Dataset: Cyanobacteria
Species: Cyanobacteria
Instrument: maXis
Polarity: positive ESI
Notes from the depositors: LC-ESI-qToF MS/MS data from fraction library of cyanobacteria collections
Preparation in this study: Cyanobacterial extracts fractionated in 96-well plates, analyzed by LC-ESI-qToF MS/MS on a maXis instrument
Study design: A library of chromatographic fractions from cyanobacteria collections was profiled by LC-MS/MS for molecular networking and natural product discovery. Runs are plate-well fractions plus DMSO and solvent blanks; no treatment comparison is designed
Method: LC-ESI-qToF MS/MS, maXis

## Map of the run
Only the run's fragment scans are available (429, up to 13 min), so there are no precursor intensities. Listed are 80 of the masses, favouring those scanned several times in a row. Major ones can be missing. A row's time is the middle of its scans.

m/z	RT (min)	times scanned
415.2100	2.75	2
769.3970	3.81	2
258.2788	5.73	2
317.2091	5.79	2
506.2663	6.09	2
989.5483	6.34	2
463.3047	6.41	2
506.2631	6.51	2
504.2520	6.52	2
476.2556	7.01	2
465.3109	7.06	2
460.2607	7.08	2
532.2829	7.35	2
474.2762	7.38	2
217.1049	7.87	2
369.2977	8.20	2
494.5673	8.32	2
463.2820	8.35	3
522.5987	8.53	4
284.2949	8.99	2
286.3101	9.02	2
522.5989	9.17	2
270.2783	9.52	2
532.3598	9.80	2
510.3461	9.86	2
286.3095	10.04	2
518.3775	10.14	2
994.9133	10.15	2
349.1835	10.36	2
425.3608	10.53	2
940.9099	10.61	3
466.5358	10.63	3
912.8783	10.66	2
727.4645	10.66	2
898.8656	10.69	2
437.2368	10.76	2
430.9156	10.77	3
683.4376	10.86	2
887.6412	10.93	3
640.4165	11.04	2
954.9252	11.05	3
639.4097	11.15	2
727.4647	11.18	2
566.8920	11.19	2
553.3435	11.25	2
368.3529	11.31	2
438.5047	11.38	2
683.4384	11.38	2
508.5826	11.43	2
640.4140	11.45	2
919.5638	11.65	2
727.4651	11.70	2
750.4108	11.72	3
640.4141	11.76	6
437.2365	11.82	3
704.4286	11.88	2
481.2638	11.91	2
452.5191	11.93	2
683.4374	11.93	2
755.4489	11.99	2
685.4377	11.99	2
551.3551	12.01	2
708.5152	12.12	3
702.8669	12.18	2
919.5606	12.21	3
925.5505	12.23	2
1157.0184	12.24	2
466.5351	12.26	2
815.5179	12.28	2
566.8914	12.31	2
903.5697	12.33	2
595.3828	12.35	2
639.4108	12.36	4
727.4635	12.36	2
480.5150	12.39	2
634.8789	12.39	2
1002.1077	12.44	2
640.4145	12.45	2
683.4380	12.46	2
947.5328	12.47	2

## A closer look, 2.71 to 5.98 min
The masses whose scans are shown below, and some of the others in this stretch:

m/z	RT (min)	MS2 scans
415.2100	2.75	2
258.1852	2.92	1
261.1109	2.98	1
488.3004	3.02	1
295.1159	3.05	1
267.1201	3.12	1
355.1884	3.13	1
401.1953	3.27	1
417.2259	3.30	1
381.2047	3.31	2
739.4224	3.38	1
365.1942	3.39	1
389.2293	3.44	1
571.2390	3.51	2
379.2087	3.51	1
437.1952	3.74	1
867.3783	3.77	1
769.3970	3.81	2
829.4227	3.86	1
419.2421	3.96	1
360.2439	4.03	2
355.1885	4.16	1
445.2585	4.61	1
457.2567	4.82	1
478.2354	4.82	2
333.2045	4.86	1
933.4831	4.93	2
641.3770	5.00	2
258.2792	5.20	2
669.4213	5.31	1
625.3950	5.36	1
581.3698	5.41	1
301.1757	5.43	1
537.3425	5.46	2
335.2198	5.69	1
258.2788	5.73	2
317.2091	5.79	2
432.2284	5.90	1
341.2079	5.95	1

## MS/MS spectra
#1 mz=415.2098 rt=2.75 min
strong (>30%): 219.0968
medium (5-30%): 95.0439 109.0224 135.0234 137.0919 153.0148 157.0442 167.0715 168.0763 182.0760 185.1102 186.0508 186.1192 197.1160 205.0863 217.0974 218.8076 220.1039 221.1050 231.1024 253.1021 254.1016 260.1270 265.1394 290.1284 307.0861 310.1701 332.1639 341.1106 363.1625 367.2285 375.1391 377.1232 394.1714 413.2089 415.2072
The ion is C22H32NaO6+. This scan alone may not settle the call. (p = 0.96).
Annotated peaks: m/z 415.2072 precursor; m/z 265.1394 C13H22NaO4+; m/z 253.1021 C11H18NaO5+; m/z 231.1024 C14H15O3+; m/z 219.0968 C11H16NaO3+; m/z 205.0863 C12H13O3+; m/z 167.0715 C9H11O3+; m/z 153.0148 C5H6NaO4+; m/z 137.0919 C7H14NaO+

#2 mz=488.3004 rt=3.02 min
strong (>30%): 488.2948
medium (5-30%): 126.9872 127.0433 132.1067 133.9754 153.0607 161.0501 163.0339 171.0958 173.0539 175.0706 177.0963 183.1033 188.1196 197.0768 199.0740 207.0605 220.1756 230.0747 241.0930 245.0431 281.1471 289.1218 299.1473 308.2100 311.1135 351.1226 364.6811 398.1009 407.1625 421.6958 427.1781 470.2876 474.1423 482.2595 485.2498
Best ion formula, uncertain: C26H43NNaO6+. This scan alone may not settle the call.

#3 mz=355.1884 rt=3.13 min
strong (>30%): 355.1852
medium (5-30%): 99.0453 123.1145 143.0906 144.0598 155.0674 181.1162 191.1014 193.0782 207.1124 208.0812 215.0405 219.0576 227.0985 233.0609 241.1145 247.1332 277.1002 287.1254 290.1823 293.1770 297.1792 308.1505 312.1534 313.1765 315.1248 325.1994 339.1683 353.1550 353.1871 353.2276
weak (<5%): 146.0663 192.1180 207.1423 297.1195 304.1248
Best ion formula, uncertain: C20H28NaO4+. This ion alone may not settle the call.

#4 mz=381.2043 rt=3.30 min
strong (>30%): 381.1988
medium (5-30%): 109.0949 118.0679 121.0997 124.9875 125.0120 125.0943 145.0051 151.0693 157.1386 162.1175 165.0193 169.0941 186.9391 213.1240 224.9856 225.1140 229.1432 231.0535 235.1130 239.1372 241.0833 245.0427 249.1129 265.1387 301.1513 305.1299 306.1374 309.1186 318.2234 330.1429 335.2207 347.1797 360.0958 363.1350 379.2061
The ion is C22H30NaO4+. This ion alone may not settle the call.

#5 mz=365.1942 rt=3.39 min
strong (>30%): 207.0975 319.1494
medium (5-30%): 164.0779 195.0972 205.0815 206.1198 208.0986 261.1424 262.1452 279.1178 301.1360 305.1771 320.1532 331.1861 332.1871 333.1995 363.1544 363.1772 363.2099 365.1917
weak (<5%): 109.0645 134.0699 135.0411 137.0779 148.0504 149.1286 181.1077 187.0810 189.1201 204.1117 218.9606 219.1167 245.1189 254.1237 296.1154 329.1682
C18H30NaO6+; most likely C18H30O6 as [M+Na]+. No structure assigned. This scan alone may not settle the call. (p = 0.89).
Annotated peaks: m/z 365.1917 precursor; m/z 319.1494 C16H24NaO5+ (C2H6O lost); m/z 305.1771 C18H25O4+; m/z 279.1178 C13H20NaO5+ (C5H10O lost); m/z 245.1189 C15H17O3+; m/z 207.0975 C10H16NaO3+; m/z 205.0815 C10H14NaO3+; m/z 195.0972 C9H16NaO3+

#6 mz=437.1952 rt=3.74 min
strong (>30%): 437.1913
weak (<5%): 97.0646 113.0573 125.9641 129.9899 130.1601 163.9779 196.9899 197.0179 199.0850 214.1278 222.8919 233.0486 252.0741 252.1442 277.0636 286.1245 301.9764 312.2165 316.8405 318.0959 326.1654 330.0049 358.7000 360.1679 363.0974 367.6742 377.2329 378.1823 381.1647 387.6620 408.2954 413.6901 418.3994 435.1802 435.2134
Best ion formula, uncertain: C24H30NaO6+. This ion alone may not settle the call.

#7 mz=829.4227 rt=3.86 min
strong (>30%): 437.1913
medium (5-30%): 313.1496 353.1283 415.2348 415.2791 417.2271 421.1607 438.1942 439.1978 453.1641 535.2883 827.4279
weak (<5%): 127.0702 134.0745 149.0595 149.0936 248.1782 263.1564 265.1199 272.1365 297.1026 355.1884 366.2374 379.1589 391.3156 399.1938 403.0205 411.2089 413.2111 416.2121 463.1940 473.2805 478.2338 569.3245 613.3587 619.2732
Best ion formula, uncertain: C48H61O12+. This ion alone may not settle the call. (p = 0.62).
Annotated peaks: m/z 619.2732 C32H43O12+; m/z 569.3245 C37H45O5+; m/z 473.2805 C35H37O+; m/z 417.2271 C24H33O6+; m/z 415.2791 C26H39O4+; m/z 415.2348 C21H35O8+; m/z 413.2111 C28H29O3+; m/z 411.2089 C32H27+; m/z 399.1938 C27H27O3+; m/z 379.1589 C16H27O10+; m/z 355.1884 C22H27O4+; m/z 353.1283 C28H17+; m/z 313.1496 C12H25O9+; m/z 265.1199 C18H17O2+; m/z 149.0595 C9H9O2+

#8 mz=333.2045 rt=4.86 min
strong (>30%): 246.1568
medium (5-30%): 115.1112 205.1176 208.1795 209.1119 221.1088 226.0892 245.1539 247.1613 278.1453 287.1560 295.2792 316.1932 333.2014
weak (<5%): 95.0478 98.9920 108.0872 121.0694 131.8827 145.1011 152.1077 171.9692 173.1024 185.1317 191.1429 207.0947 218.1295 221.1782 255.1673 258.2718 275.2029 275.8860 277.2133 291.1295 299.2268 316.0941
C18H30NaO4+; most likely C18H30O4 as [M+Na]+. No structure assigned. This scan alone may not settle the call. (p = 0.76).
Annotated peaks: m/z 333.2014 precursor; m/z 275.2029 C18H27O2+; m/z 205.1176 C11H18NaO2+; m/z 145.1011 C11H13+; m/z 115.1112 C7H15O+

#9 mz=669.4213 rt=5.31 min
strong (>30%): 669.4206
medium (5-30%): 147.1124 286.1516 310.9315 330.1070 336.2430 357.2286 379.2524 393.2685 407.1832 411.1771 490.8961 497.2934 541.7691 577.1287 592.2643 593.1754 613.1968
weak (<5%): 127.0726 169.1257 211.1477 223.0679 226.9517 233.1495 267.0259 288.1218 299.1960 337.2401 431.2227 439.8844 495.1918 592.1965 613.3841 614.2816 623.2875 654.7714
Best ion formula, uncertain: C34H62NaO11+. This ion alone may not settle the call.

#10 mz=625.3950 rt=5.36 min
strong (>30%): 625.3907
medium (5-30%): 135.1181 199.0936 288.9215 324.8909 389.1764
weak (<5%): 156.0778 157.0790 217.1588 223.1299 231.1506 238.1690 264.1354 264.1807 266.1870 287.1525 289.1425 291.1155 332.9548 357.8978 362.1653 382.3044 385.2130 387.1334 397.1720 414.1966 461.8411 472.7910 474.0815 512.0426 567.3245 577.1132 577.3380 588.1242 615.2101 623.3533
Best ion formula, uncertain: C32H58NaO10+. This ion alone may not settle the call.

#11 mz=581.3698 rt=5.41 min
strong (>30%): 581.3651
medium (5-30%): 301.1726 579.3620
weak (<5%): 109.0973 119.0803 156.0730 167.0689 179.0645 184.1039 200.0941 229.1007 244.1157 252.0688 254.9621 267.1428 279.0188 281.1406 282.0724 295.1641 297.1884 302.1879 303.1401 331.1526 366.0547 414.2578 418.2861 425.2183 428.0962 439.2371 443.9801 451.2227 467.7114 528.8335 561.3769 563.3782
Best ion formula, uncertain: C30H54NaO9+. This ion alone may not settle the call.

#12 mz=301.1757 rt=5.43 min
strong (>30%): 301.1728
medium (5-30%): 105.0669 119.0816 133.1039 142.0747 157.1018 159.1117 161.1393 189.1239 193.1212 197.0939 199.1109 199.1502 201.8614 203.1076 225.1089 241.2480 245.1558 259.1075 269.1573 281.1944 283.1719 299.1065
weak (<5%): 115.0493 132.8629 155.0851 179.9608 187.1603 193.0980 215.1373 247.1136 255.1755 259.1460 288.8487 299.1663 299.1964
Best ion formula, uncertain: C14H25N2O5+. The call may need more than this one scan.

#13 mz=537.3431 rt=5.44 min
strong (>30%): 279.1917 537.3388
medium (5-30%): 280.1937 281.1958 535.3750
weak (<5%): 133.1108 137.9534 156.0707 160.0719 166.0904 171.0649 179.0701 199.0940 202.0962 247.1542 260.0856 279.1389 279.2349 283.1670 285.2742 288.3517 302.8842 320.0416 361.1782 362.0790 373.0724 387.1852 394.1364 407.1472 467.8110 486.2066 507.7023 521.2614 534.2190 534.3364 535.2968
Best ion formula, uncertain: C28H50NaO8+. This scan alone may not settle the call. (p = 0.68).
Annotated peaks: m/z 537.3388 precursor; m/z 279.1917 C15H28NaO3+
Structure candidates for C28H50O8 [M+Na]+, most likely first: CC(C)(C)CC(C)(C)c1ccc(OCCOCCOCCOCCOCCOCCOCCO)cc1 0.24; none of these 0.76

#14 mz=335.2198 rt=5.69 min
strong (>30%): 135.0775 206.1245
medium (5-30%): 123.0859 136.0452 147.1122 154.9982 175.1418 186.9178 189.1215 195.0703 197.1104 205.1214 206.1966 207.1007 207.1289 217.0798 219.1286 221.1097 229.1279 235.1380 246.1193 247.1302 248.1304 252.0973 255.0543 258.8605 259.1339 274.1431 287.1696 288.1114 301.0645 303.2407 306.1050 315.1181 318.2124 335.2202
The ion is C18H32NaO4+. This scan alone may not settle the call. Much of the strong signal is not assigned to this ion.

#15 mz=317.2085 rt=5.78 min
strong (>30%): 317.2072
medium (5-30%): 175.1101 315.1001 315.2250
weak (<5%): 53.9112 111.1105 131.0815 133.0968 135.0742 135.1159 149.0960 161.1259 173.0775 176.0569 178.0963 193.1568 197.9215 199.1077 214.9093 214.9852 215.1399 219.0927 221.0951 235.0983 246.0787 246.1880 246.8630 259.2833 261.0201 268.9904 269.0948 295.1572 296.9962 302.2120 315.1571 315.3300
Best ion formula, uncertain: C20H29O3+. This scan alone may not settle the call.

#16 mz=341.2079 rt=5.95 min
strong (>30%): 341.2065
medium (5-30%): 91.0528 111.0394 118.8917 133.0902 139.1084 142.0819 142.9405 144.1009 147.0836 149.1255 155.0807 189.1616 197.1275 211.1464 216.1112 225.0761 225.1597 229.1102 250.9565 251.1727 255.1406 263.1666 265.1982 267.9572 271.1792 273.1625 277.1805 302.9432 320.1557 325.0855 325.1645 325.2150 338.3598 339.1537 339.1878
Best ion formula, uncertain: C20H30NaO3+. This ion alone may not settle the call.

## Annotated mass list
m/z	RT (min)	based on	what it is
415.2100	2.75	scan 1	probably C22H32NaO6+
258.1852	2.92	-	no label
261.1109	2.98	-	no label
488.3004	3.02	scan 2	tentatively C26H43NNaO6+
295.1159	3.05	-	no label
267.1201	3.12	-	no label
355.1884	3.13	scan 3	tentatively C20H28NaO4+
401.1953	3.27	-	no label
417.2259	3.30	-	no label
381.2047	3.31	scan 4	probably C22H30NaO4+
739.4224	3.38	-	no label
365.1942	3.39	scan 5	probably C18H30O6 [M+Na]+
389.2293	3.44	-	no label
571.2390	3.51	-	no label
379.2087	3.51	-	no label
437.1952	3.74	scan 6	tentatively C24H30NaO6+
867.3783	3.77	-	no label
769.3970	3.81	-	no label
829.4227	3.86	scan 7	tentatively C48H61O12+
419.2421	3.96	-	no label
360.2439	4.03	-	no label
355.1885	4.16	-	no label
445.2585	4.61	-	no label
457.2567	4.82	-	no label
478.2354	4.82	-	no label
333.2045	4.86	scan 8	probably C18H30O4 [M+Na]+
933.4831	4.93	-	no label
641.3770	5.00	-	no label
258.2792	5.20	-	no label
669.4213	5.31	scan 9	tentatively C34H62NaO11+
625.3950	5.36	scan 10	tentatively C32H58NaO10+
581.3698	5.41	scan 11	tentatively C30H54NaO9+
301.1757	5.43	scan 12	tentatively C14H25N2O5+
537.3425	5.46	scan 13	tentatively C28H50NaO8+
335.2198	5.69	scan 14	probably C18H32NaO4+ (the spectrum may be mixed)
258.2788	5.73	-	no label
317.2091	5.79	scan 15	tentatively C20H29O3+
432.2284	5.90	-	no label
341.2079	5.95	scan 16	tentatively C20H30NaO3+